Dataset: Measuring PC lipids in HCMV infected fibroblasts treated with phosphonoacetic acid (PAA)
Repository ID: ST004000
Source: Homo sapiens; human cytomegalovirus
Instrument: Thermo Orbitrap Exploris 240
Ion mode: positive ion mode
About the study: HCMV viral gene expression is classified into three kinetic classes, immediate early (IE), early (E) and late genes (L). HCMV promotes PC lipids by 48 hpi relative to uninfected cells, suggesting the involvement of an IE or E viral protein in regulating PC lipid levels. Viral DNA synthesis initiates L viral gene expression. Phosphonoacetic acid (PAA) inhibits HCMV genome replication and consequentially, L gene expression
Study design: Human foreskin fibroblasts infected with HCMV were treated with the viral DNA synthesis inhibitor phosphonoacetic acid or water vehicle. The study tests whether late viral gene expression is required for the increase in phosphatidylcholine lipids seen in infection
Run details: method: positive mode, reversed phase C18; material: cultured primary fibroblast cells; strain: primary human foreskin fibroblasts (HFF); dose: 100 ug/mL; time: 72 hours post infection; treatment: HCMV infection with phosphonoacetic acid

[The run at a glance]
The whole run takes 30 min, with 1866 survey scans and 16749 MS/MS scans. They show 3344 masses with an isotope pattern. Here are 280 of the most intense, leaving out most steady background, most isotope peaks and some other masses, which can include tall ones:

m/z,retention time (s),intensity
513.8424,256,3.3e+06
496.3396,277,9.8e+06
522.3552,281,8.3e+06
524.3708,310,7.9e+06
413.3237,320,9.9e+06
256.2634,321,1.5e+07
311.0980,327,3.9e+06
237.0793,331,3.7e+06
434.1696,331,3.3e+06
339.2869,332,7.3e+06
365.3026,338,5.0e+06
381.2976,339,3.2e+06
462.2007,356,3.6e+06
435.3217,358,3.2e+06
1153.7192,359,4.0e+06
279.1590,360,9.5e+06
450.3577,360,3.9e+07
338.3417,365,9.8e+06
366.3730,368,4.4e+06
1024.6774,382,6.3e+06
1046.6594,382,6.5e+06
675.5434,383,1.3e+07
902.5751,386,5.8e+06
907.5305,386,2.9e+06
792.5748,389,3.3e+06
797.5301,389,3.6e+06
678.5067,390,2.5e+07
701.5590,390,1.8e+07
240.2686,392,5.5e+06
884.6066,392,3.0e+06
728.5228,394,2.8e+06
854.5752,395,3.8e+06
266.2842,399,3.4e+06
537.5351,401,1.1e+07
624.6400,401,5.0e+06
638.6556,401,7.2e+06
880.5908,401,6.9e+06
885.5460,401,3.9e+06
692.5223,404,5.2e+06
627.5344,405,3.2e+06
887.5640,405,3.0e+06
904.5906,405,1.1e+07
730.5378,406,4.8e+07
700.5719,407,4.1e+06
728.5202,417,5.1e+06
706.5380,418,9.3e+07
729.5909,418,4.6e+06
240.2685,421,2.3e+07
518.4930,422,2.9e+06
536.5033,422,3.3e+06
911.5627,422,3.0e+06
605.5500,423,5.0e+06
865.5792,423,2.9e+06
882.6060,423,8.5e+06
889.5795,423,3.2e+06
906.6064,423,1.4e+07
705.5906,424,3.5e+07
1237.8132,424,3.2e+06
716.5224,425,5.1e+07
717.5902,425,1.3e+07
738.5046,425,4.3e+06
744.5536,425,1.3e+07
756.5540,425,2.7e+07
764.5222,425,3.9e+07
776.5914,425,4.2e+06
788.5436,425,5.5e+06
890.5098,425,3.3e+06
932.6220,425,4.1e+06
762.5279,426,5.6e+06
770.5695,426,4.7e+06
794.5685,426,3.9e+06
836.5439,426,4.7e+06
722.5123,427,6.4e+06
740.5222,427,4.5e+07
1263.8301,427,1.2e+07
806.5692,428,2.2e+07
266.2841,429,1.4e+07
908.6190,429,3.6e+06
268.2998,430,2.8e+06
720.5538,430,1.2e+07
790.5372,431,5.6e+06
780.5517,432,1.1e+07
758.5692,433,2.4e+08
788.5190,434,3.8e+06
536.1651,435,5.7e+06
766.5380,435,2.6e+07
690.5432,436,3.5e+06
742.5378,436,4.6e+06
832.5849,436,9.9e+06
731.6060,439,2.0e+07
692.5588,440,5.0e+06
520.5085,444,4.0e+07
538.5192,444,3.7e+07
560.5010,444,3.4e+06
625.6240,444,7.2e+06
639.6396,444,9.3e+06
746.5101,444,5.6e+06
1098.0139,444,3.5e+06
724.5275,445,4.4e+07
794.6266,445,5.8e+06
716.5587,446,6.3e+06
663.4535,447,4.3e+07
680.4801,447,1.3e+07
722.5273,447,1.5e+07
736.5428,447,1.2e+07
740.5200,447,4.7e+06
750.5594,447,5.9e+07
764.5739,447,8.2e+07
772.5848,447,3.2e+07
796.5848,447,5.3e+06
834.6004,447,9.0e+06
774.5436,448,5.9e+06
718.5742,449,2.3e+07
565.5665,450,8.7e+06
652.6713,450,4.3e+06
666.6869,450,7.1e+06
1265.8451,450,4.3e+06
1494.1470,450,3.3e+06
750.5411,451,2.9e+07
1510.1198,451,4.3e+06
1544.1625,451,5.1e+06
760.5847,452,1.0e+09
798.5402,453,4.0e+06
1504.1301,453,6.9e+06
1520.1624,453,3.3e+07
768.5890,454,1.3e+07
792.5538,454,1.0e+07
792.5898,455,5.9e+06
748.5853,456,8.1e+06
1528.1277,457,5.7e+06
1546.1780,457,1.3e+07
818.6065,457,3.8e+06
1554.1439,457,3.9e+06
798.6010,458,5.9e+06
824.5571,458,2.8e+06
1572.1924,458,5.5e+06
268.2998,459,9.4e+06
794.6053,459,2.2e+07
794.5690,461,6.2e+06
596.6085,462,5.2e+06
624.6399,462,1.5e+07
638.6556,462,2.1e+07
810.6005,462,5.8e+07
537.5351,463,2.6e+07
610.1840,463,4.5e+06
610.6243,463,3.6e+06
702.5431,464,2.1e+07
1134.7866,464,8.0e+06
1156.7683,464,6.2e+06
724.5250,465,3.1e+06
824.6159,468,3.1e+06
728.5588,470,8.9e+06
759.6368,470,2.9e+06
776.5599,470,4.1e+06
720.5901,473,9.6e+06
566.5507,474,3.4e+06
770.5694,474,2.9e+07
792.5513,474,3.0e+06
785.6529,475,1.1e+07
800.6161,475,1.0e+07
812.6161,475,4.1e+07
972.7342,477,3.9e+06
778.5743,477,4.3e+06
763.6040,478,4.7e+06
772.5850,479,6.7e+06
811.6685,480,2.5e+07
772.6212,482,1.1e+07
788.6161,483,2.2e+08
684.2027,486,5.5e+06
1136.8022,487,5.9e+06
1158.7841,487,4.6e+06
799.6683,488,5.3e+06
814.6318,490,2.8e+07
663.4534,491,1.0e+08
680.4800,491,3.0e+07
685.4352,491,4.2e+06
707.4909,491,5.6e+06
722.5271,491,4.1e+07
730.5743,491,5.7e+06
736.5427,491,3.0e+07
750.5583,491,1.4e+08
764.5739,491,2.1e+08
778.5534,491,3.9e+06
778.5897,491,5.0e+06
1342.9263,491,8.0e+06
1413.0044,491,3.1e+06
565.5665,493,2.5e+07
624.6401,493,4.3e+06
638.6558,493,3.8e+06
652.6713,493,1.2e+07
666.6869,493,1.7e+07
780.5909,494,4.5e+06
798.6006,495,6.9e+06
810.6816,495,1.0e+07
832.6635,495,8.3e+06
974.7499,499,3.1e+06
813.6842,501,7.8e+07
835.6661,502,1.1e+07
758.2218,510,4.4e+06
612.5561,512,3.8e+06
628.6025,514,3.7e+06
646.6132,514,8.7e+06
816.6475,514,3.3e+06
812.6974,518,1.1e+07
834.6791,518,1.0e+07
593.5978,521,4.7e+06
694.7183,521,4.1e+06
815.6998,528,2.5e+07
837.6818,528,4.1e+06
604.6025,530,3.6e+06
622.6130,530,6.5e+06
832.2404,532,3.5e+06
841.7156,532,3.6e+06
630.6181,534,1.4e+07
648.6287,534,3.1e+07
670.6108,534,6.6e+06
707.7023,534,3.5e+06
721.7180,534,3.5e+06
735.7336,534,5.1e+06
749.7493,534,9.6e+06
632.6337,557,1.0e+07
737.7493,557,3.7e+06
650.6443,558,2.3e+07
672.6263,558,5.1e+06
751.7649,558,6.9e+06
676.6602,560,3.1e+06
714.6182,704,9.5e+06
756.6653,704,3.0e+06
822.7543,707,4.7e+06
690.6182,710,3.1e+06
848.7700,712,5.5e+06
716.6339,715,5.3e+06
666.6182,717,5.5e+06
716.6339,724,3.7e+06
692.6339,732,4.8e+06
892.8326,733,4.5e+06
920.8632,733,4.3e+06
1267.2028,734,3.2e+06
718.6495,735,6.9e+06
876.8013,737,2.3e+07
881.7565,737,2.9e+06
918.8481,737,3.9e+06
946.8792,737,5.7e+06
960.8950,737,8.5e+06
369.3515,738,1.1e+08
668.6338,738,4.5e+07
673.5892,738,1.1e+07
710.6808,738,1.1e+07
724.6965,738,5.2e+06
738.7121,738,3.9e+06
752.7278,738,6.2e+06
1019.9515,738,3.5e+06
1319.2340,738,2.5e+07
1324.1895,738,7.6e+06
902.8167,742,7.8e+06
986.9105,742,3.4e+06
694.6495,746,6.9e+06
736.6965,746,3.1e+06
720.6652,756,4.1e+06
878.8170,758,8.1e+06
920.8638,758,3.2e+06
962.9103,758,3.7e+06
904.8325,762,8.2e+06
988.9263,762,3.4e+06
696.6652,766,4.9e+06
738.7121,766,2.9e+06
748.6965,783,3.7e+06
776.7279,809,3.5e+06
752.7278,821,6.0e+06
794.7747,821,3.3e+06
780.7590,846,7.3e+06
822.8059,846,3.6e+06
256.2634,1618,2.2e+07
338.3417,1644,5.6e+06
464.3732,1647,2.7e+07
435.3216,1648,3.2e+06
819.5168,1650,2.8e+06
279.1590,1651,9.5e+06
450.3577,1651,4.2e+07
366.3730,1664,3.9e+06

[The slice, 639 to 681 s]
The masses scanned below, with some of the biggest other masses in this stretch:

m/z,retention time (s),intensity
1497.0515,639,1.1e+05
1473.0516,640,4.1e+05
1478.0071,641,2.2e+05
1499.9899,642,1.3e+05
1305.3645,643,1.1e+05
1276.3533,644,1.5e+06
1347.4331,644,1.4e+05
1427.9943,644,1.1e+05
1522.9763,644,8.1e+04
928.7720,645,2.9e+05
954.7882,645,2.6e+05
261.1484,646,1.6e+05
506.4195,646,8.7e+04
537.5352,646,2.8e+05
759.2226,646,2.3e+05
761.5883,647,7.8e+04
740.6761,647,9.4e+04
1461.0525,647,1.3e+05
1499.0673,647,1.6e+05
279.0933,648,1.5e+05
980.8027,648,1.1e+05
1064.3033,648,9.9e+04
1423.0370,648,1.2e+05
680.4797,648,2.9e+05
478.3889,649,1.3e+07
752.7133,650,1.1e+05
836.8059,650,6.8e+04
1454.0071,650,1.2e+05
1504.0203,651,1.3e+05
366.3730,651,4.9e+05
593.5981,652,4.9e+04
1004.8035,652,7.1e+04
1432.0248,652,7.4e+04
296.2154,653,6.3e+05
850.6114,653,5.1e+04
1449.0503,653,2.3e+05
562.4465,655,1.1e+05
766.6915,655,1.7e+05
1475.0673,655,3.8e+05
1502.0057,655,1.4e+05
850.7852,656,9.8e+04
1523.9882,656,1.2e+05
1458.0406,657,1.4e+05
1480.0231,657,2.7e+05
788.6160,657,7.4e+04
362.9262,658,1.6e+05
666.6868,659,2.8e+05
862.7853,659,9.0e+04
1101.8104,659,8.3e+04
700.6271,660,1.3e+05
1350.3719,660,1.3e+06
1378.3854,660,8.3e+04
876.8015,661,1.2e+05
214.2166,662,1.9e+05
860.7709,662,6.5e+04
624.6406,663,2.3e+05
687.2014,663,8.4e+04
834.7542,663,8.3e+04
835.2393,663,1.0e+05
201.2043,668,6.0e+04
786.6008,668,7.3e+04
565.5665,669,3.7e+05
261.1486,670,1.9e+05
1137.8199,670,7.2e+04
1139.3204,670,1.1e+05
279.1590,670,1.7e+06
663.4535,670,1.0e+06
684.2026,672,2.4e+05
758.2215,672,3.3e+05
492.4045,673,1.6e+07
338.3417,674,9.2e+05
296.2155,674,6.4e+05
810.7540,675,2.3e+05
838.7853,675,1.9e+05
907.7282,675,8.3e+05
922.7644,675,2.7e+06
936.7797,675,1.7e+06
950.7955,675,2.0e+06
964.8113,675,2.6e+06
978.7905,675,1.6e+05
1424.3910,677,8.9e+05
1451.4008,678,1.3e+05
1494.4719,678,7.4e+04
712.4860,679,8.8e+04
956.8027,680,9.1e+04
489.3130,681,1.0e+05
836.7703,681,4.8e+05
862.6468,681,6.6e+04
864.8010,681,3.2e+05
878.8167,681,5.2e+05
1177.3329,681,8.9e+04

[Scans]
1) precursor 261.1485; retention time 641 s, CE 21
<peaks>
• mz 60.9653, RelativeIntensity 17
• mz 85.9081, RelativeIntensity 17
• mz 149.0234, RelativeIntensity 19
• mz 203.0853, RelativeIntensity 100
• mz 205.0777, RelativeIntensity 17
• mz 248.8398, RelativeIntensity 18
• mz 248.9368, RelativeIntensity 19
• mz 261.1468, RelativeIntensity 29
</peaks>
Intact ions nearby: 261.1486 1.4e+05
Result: Composition C16H21O3+; not identified further. This ion alone may not settle the call.

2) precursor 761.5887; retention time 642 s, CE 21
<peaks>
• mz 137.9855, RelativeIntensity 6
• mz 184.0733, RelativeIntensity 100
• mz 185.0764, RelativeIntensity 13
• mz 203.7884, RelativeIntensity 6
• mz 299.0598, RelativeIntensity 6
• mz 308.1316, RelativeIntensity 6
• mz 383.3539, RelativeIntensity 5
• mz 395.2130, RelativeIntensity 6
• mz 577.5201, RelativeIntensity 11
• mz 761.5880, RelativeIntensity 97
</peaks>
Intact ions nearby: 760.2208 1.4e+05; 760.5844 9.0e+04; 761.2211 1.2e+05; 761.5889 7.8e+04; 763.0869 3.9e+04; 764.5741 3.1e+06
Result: Lipid PC 34:1 (C42H82NO8P, [M+H]+); chains and positions are not fixed. What was isolated is the M+1 isotope of that ion. The spectrum may be mixed.

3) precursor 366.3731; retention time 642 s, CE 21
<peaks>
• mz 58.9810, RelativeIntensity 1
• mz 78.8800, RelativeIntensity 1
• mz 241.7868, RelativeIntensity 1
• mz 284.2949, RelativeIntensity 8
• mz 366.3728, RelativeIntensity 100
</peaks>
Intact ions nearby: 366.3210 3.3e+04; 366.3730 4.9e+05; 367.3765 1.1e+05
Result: Composition C24H48NO+; not identified further.
Peak assignments: 366.3728 C24H48NO+ (precursor); 284.2949 C18H38NO+ (C6H10 lost)

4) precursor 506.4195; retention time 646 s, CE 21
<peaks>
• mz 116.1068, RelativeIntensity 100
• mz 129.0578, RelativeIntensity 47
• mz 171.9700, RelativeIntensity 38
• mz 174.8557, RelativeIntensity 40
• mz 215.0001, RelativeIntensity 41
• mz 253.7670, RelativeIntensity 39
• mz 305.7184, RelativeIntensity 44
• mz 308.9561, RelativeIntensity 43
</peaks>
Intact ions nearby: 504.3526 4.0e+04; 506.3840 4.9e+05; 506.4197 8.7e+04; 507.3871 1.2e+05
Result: Tentative composition C31H56NO4+. A better scan would help confirm this. Much of the strong signal is not assigned to this ion. The spectrum may be mixed.

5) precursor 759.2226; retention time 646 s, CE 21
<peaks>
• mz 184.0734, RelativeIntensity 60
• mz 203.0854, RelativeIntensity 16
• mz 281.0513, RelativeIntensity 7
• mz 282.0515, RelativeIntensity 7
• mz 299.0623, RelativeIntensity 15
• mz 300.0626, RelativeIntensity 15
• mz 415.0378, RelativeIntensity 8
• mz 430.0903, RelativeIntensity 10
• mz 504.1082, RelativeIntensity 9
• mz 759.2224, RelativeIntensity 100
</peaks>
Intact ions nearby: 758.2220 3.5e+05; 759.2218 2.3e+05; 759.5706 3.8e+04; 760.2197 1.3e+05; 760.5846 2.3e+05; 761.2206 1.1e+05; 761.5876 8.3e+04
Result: Not annotated.

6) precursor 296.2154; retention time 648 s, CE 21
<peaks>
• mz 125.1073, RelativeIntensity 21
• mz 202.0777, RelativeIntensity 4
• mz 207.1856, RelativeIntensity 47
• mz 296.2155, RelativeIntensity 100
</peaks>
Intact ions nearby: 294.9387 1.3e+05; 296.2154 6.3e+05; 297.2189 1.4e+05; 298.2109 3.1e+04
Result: Tentative formulas, best first: C16H30N3S+, score 0.85. If right, neutral C16H29N3S, [M+H]+. Assuming C16H30N3S+: assigned product ions: 207.1856 C13H23N2+, 125.1073 C7H13N2+.

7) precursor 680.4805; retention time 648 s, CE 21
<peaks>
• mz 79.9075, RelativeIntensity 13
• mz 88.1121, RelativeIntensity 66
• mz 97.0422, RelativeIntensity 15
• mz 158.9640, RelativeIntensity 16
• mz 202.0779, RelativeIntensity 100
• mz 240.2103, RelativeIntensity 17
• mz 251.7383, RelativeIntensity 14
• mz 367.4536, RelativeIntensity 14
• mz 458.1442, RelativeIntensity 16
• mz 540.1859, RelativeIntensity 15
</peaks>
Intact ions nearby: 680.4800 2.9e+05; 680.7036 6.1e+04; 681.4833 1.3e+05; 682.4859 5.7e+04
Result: Composition C42H67NO4P+; not identified further. This ion alone may not settle the call.

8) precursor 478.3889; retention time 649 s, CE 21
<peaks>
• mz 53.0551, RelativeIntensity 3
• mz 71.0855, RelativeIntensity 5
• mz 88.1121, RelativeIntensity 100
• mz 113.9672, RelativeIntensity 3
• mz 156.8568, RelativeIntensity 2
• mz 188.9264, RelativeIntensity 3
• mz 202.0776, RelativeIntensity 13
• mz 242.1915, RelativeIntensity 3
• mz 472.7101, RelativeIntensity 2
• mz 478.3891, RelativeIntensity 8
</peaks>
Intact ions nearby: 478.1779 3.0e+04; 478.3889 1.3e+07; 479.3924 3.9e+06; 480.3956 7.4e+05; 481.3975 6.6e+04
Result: Tentative composition C29H52NO4+. Class: Steroids and steroid derivatives.
Peak assignments: 478.3891 C29H52NO4+ (precursor); 88.1121 C5H14N+; 71.0855 C5H11+

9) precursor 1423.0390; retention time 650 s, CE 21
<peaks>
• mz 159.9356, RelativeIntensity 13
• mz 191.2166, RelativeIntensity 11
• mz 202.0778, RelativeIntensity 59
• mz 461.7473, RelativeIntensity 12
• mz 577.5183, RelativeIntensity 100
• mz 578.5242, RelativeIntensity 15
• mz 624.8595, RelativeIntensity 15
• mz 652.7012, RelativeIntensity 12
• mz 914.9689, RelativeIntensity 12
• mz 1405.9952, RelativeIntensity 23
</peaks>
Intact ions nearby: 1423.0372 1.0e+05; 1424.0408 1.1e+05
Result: Tentative composition C77H150NO17P2+. A better scan would help confirm this. Much of the strong signal is not assigned to this ion.

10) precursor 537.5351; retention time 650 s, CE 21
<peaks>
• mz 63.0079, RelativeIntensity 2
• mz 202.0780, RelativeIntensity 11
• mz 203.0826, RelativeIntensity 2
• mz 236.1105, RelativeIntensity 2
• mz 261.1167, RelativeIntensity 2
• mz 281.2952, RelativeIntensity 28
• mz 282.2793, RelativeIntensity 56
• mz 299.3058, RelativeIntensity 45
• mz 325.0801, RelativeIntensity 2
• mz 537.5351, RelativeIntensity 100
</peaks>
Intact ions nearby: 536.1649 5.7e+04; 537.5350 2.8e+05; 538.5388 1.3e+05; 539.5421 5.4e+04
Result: Likely N-[2-(hexadecanoylamino)ethyl]hexadecanamide, CCCCCCCCCCCCCCCC(=O)NCCNC(=O)CCCCCCCCCCCCCCC or a close isomer (C34H68N2O2, [M+H]+). Class: Fatty Acyls.
Peak assignments: 537.5351 C34H69N2O2+ (precursor); 299.3058 C18H39N2O+; 282.2793 C18H36NO+; 281.2952 C18H37N2+

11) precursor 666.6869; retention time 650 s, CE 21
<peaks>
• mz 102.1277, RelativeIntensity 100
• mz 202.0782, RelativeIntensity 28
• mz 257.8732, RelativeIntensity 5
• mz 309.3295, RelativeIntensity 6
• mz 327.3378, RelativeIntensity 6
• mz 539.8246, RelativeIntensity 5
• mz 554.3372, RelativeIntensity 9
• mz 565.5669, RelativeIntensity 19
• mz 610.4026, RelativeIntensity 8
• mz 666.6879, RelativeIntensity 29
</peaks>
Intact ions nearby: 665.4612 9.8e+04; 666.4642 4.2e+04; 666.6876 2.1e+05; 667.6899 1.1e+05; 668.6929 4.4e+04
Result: Tentative formulas, best first: C42H88N3O2+, score 0.31.

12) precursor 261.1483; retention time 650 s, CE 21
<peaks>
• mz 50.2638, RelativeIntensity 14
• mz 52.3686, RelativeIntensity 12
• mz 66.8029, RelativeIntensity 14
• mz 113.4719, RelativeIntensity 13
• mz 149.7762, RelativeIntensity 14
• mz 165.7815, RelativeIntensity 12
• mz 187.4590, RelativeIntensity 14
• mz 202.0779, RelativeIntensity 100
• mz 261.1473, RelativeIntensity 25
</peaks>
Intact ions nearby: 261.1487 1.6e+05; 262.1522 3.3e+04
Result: Tentative composition C16H21O3+. A better scan would help confirm this. Much of the strong signal is not assigned to this ion.

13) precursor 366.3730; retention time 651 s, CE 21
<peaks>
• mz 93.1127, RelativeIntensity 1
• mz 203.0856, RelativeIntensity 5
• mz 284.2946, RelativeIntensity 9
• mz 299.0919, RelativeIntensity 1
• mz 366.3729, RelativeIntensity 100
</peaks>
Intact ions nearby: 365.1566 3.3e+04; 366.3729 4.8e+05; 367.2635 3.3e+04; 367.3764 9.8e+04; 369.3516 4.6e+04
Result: Tentative composition C24H48NO+.
Peak assignments: 366.3729 C24H48NO+ (precursor); 284.2946 C18H38NO+ (C6H10 lost)

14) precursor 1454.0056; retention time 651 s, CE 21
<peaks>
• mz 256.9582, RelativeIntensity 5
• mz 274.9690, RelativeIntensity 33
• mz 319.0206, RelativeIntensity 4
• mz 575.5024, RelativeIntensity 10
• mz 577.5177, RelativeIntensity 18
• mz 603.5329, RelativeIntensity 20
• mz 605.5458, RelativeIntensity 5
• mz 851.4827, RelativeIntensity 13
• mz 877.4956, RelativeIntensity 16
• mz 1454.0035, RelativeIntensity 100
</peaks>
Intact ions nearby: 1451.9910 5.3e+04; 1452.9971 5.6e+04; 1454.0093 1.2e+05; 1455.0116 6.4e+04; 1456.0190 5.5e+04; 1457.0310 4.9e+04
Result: Tentative composition C79H148NaO17P2+. This ion alone may not settle the call.

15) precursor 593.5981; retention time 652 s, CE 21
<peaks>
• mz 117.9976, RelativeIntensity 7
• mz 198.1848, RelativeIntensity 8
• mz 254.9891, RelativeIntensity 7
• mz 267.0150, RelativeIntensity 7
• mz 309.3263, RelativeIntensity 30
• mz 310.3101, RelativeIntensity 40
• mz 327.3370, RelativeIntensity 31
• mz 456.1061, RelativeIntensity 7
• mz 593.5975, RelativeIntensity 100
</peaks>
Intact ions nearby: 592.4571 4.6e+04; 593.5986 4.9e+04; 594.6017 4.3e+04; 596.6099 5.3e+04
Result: Tentatively CCCCCCCCCCCCCCCCCC(=O)NCCNC(=O)CCCCCCCCCCCCCCCCC or a related isomer (C38H76N2O2, [M+H]+).
Peak assignments: 593.5975 C38H77N2O2+ (precursor); 327.3370 C20H43N2O+; 310.3101 C20H40NO+; 309.3263 C20H41N2+; 198.1848 C12H24NO+
Structure candidates for C38H76N2O2 [M+H]+, most likely first: 0.38 CCCCCCCCCCCCCCCCCC(=O)NCCNC(=O)CCCCCCCCCCCCCCCCC; 0.62 other

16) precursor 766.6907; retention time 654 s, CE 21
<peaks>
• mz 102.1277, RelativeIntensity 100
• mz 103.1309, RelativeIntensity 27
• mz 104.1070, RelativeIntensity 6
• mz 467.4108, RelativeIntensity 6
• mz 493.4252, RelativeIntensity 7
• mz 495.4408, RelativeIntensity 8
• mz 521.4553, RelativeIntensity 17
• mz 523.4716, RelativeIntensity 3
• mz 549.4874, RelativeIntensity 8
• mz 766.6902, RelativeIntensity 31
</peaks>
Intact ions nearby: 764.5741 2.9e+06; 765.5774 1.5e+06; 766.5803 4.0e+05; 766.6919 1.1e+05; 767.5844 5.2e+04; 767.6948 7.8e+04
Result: Composition C47H92NO6+; not identified further.
Peak assignments: 766.6902 C47H92NO6+ (precursor); 549.4874 C35H65O4+; 521.4553 C33H61O4+; 495.4408 C31H59O4+; 493.4252 C31H57O4+

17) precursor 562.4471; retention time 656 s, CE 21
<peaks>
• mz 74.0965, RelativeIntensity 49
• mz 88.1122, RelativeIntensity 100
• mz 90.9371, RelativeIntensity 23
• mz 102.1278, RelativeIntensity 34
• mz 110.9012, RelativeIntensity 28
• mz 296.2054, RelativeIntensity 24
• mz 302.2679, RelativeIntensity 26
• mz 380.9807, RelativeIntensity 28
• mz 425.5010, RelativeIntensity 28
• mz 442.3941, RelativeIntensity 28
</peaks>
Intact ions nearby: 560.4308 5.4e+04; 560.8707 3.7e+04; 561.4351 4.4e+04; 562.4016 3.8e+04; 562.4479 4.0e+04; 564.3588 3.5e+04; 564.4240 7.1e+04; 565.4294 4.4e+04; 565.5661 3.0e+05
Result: Tentative formulas, best first: C34H60NO5+, score 0.32.

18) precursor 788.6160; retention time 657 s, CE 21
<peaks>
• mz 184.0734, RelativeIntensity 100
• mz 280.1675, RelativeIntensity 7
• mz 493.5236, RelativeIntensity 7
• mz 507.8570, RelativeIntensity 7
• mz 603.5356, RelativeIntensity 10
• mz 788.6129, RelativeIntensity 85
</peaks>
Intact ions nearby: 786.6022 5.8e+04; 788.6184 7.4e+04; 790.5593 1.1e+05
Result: Lipid: PC 36:1 (C44H86NO8P, [M+H]+).
Peak assignments: 788.6129 C44H87NO8P+ (precursor); 603.5356 C39H71O4+; 280.1675 C12H27NO4P+; 184.0734 C5H15NO4P+

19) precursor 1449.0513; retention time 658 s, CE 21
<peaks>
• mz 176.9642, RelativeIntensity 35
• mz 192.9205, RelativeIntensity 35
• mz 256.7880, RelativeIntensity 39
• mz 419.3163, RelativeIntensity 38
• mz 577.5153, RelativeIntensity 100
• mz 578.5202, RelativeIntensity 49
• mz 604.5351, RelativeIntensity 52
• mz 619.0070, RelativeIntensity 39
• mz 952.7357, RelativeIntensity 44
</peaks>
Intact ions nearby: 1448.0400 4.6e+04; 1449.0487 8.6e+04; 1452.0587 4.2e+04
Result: Comes out with scan 14, and the two masses fit one molecule, C79H148O17P2, as [M+Na]+ there and [M+NH4]+ here. That would make the ion C79H152NO17P2+.

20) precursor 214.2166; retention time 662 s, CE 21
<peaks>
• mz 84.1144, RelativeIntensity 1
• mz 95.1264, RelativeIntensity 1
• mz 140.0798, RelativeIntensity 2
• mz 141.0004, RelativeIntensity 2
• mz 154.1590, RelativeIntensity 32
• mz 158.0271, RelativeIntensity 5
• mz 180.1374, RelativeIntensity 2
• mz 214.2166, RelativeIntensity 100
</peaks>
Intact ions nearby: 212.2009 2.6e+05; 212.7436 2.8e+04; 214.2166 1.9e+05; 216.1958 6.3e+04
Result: Ion C13H28NO+, likely [M+H]+ of C13H27NO; structure open.
Peak assignments: 214.2166 C13H28NO+ (precursor); 154.1590 C10H20N+ (C3H8O lost)

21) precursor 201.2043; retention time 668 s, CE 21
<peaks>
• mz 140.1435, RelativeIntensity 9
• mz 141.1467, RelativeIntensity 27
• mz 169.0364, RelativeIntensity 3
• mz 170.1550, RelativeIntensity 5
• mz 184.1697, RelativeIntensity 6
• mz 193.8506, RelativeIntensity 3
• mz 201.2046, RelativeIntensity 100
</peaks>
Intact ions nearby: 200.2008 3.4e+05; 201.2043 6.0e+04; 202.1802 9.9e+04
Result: Composition C12H26NO+; not identified further. What was isolated is the M+1 isotope of that ion.

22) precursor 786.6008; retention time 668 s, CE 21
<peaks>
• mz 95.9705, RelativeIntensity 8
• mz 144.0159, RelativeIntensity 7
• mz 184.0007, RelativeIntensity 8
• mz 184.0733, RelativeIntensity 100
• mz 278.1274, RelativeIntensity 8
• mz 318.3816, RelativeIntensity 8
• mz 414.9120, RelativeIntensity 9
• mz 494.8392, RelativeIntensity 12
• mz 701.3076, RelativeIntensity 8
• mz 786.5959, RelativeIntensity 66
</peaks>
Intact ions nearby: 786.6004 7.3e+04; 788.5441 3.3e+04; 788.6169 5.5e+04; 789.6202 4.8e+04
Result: phosphatidylcholine; PC 36:2; C44H84NO8P; [M+H]+.
Peak assignments: 786.5959 C44H85NO8P+ (precursor); 184.0733 C5H15NO4P+; 184.0007 C3H7NO6P+

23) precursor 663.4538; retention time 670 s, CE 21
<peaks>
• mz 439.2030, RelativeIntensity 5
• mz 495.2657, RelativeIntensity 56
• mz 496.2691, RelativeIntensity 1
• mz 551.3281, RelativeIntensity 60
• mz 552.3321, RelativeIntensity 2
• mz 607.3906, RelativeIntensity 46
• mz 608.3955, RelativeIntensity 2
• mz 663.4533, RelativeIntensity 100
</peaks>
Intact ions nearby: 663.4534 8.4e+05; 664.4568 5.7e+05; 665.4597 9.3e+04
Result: Likely Tris(2,4-di-tert-butylphenyl)phosphate, CC(C)(C)c1ccc(OP(=O)(Oc2ccc(C(C)(C)C)cc2C(C)(C)C)Oc2ccc(C(C)(C)C)cc2C(C)(C)C)c(C(C)(C)C)c1 (C42H63O4P, [M+H]+). Class: Organic phosphoric acids and derivatives.
Peak assignments: 663.4533 C42H64O4P+ (precursor); 607.3906 C38H56O4P+ (C4H8 lost); 551.3281 C34H48O4P+; 495.2657 C30H40O4P+; 439.2030 C26H32O4P+
Structure candidates for C42H63O4P [M+H]+, most likely first: 0.81 Tris(2,4-di-tert-butylphenyl)phosphate, CC(C)(C)c1ccc(OP(=O)(Oc2ccc(C(C)(C)C)cc2C(C)(C)C)Oc2ccc(C(C)(C)C)cc2C(C)(C)C)c(C(C)(C)C)c1; 0.19 other

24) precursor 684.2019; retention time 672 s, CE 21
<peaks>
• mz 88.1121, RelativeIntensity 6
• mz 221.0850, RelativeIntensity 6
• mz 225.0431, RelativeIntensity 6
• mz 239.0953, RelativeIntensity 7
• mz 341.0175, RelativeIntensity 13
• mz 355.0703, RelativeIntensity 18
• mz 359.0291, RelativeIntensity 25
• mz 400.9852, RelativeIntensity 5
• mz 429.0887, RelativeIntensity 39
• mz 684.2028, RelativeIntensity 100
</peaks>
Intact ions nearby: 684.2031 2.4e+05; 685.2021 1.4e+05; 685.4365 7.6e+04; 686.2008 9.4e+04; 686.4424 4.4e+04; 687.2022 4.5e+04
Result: Likely siloxane background ion.

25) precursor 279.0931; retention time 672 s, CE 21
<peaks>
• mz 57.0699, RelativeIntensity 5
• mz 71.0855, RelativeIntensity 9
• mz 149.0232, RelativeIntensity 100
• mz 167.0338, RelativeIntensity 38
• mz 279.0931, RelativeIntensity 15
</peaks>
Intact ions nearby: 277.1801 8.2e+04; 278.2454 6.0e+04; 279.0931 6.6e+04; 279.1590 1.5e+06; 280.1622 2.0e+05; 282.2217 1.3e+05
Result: No confident match or formula. The spectrum may be mixed.

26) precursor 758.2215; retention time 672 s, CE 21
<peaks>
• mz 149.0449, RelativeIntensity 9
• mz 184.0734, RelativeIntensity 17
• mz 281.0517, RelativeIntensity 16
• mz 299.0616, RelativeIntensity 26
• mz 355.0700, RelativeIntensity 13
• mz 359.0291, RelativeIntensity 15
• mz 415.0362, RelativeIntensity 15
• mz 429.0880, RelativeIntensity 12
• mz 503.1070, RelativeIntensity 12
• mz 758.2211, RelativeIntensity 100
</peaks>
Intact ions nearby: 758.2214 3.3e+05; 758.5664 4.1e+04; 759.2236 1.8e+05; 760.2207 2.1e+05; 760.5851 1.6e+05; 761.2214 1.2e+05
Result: Unknown.

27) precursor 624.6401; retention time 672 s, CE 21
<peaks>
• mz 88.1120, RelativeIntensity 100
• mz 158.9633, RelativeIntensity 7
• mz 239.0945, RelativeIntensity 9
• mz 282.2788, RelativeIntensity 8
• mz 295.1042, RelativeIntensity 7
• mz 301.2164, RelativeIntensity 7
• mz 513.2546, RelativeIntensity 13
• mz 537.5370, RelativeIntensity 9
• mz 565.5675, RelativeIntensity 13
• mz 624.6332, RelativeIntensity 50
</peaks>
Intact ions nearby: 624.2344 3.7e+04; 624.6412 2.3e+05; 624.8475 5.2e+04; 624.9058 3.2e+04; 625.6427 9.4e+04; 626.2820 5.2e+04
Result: Tentative formulas, best first: C39H82N3O2+, score 0.43. Mass differences fit C3H9N to 565.5675.

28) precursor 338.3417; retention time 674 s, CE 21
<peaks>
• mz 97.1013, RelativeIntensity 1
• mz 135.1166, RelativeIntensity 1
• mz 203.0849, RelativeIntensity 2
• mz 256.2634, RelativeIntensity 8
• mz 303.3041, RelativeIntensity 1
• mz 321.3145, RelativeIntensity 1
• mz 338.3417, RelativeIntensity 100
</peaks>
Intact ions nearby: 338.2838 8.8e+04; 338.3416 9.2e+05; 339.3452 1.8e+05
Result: Ion C22H44NO+, likely [M+H]+ of C22H43NO; structure open.
Peak assignments: 338.3417 C22H44NO+ (precursor); 321.3145 C22H41O+ (NH3 lost); 303.3041 C22H39+ (H2O + NH3 lost); 256.2634 C16H34NO+ (C6H10 lost); 135.1166 C10H15+; 97.1013 C7H13+

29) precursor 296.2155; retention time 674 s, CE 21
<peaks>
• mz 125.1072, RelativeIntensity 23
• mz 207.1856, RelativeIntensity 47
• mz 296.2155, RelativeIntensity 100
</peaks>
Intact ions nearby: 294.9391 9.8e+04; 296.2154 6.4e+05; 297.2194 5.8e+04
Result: Tentative formulas, best first: C16H30N3S+, score 0.84. If right, neutral C16H29N3S, [M+H]+. Assuming C16H30N3S+: assigned ions: 207.1856 C13H23N2+, 125.1072 C7H13N2+.

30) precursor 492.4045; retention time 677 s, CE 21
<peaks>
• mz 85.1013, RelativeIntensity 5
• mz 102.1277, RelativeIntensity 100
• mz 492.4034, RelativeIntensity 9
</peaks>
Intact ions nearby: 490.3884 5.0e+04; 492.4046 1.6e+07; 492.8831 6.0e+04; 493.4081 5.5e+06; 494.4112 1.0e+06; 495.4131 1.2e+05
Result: Tentative composition C30H54NO4+. A better scan would help confirm this.
Peak assignments: 492.4034 C30H54NO4+ (precursor); 85.1013 C6H13+

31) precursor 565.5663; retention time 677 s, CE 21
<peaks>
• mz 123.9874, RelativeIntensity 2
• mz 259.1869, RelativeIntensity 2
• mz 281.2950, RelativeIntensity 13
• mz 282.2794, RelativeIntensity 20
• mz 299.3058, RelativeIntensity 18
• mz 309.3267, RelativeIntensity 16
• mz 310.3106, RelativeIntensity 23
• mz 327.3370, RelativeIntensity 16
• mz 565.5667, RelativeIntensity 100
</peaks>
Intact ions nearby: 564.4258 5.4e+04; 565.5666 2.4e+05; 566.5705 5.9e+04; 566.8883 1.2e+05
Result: Likely N-[2-(hexadecanoylamino)ethyl]octadecanamide, CCCCCCCCCCCCCCCCCC(=O)NCCNC(=O)CCCCCCCCCCCCCCC or a close isomer (C36H72N2O2, [M+H]+). Class: Fatty Acyls.
Peak assignments: 565.5667 C36H73N2O2+ (precursor); 327.3370 C20H43N2O+; 310.3106 C20H40NO+; 309.3267 C20H41N2+; 299.3058 C18H39N2O+; 282.2794 C18H36NO+; 281.2950 C18H37N2+

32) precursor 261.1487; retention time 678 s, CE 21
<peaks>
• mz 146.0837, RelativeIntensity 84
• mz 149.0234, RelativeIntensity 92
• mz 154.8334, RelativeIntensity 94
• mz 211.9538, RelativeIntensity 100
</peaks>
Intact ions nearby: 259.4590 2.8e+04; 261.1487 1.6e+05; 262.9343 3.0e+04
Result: Composition C16H21O3+; not identified further. This ion alone may not settle the call.

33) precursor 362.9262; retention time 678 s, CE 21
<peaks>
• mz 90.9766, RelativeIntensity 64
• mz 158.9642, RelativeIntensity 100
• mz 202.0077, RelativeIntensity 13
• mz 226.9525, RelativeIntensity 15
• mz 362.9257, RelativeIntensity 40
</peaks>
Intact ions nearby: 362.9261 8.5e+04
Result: Likely salt cluster ion.

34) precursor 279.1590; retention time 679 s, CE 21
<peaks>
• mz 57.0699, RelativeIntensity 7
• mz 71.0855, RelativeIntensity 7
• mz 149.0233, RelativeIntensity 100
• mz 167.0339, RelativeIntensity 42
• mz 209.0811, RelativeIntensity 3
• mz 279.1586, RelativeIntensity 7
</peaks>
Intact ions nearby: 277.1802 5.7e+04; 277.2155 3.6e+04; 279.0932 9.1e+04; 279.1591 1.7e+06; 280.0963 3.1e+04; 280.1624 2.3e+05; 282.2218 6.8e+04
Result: Tentatively MEHP, CCCCC(CC)COC(=O)c1ccccc1C(=O)O (C16H22O4, [M+H]+).
Peak assignments: 279.1586 C16H23O4+ (precursor); 167.0339 C8H7O4+; 149.0233 C8H5O3+; 71.0855 C5H11+; 57.0699 C4H9+
Structure candidates for C16H22O4 [M+H]+, most likely first: 0.67 MEHP, CCCCC(CC)COC(=O)c1ccccc1C(=O)O; 0.04 Octyl hydrogen phthalate, CCCCCCCCOC(=O)c1ccccc1C(=O)O; 0.29 other

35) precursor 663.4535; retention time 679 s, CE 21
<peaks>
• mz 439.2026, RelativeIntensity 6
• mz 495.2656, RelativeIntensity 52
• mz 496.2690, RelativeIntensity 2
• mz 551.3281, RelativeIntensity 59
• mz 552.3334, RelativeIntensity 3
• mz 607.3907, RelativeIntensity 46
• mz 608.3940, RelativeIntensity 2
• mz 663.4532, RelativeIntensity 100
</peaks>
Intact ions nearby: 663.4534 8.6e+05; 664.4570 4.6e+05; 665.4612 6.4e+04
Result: Likely Tris(2,4-di-tert-butylphenyl)phosphate, CC(C)(C)c1ccc(OP(=O)(Oc2ccc(C(C)(C)C)cc2C(C)(C)C)Oc2ccc(C(C)(C)C)cc2C(C)(C)C)c(C(C)(C)C)c1 (C42H63O4P, [M+H]+). Class: Organic phosphoric acids and derivatives.
Peak assignments: 663.4532 C42H64O4P+ (precursor); 607.3907 C38H56O4P+ (C4H8 lost); 551.3281 C34H48O4P+; 495.2656 C30H40O4P+; 439.2026 C26H32O4P+
Structure candidates for C42H63O4P [M+H]+, most likely first: 0.81 Tris(2,4-di-tert-butylphenyl)phosphate, CC(C)(C)c1ccc(OP(=O)(Oc2ccc(C(C)(C)C)cc2C(C)(C)C)Oc2ccc(C(C)(C)C)cc2C(C)(C)C)c(C(C)(C)C)c1; 0.19 other

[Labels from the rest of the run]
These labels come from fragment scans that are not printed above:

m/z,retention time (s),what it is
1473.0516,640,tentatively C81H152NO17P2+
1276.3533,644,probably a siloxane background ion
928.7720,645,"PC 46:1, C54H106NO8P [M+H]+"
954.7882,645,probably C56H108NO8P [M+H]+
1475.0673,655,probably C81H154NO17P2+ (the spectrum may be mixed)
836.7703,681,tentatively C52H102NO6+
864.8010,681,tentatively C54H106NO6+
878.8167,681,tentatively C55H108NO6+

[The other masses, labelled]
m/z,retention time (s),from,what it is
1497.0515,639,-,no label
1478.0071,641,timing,probably [M+Na]+ of the molecule that gives 1473.0516 (tentatively C81H148O17P2)
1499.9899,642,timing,probably [M+2Na-H]+ of the molecule that gives 1473.0516 (tentatively C81H148O17P2)
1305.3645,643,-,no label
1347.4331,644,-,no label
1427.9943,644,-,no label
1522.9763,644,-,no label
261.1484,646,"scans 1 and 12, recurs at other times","probably C16H21O3+ (perhaps background, or a peak's tail)"
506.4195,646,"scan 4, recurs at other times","tentatively C31H56NO4+ (the spectrum may be mixed) (perhaps background, or a peak's tail)"
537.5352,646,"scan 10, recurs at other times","likely N-[2-(hexadecanoylamino)ethyl]hexadecanamide or an isomer, C34H68N2O2 [M+H]+, usually a lab contaminant (perhaps background, or a peak's tail)"
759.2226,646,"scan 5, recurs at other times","no label (perhaps background, or a peak's tail)"
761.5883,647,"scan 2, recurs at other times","perhaps an isotope peak of C42H83NO8P+ (perhaps background, or a peak's tail)"
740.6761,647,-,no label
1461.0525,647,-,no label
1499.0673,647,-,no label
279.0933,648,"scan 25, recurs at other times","no label (perhaps background, or a peak's tail)"
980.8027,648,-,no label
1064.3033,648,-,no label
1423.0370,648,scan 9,tentatively C77H150NO17P2+ (the spectrum may be mixed)
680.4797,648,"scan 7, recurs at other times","probably C42H67NO4P+ (perhaps background, or a peak's tail)"
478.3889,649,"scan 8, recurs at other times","tentatively C29H52NO4+ (perhaps background, or a peak's tail)"
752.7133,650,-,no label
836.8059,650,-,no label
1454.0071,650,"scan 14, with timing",probably [M+Na]+ of the molecule that gives 1449.0503 (tentatively C79H148O17P2)
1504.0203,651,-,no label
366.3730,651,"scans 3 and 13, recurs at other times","C24H48NO+ (perhaps background, or a peak's tail)"
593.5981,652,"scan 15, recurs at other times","tentatively CCCCCCCCCCCCCCCCCC(=O)NCCNC(=O)CCCCCCCCCCCCCCCCC or an isomer, C38H76N2O2 [M+H]+, usually a lab contaminant (perhaps background, or a peak's tail)"
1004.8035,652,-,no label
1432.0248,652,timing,probably [M+H]+ of the molecule that gives 1449.0503 (tentatively C79H148O17P2)
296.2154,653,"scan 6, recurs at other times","no label (perhaps background, or a peak's tail)"
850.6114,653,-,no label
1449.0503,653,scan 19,"tentatively C79H152NO17P2+ (the spectrum may be mixed), which with 1432.0248 and 1454.0071 fits [M+NH4]+ of C79H148O17P2"
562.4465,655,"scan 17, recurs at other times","no label (perhaps background, or a peak's tail)"
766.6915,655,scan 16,C47H92NO6+
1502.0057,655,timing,probably [M+2Na-H]+ of the molecule that gives 1475.0673 (C81H150O17P2)
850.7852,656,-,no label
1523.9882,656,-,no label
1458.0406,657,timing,probably [M+H]+ of the molecule that gives 1475.0673 (C81H150O17P2)
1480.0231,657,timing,probably [M+Na]+ of the molecule that gives 1475.0673 (C81H150O17P2)
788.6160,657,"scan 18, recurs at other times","PC 36:1, C44H86NO8P [M+H]+ (perhaps background, or a peak's tail)"
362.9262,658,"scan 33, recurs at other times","probably a salt cluster ion (perhaps background, or a peak's tail)"
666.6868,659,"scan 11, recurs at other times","no label (perhaps background, or a peak's tail)"
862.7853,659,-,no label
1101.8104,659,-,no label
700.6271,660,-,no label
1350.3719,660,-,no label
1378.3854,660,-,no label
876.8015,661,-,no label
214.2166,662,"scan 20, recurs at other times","probably C13H27NO [M+H]+ (perhaps background, or a peak's tail)"
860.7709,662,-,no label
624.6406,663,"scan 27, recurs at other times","no label (perhaps background, or a peak's tail)"
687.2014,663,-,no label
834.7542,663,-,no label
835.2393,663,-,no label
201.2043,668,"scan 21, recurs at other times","perhaps an isotope peak of C12H26NO+ (perhaps background, or a peak's tail)"
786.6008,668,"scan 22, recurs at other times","PC 36:2, C44H84NO8P [M+H]+ (perhaps background, or a peak's tail)"
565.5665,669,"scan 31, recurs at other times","likely N-[2-(hexadecanoylamino)ethyl]octadecanamide or an isomer, C36H72N2O2 [M+H]+, usually a lab contaminant (perhaps background, or a peak's tail)"
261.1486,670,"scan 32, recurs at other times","probably C16H21O3+ (perhaps background, or a peak's tail)"
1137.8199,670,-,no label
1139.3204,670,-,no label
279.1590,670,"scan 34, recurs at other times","tentatively MEHP, C16H22O4 [M+H]+, usually a lab contaminant (perhaps background, or a peak's tail)"
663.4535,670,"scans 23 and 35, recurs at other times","likely Tris(2,4-di-tert-butylphenyl)phosphate, C42H63O4P [M+H]+, usually a lab contaminant (perhaps background, or a peak's tail)"
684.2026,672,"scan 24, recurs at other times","probably a siloxane background ion (perhaps background, or a peak's tail)"
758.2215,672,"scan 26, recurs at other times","no label (perhaps background, or a peak's tail)"
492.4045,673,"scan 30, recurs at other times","tentatively C30H54NO4+ (perhaps background, or a peak's tail)"
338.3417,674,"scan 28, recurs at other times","probably C22H43NO [M+H]+ (perhaps background, or a peak's tail)"
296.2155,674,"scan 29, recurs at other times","no label (perhaps background, or a peak's tail)"
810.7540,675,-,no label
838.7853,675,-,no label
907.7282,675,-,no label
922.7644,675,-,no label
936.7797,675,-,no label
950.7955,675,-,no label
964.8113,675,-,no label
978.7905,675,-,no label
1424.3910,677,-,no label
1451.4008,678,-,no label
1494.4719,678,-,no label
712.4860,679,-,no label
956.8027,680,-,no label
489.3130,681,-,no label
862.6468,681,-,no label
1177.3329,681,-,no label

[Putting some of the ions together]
- At 640 s, 3 masses probably come from one molecule, C81H148O17P2: 1473.0516 [M+NH4]+, 1478.0071 [M+Na]+ and 1499.9899 [M+2Na-H]+.
- At 653 s, 3 masses probably come from one molecule, C79H148O17P2: 1449.0503 [M+NH4]+, 1432.0248 [M+H]+ and 1454.0071 [M+Na]+.
- At 655 s, 4 masses probably come from one molecule, C81H150O17P2: 1475.0673 [M+NH4]+, 1458.0406 [M+H]+, 1480.0231 [M+Na]+ and 1502.0057 [M+2Na-H]+.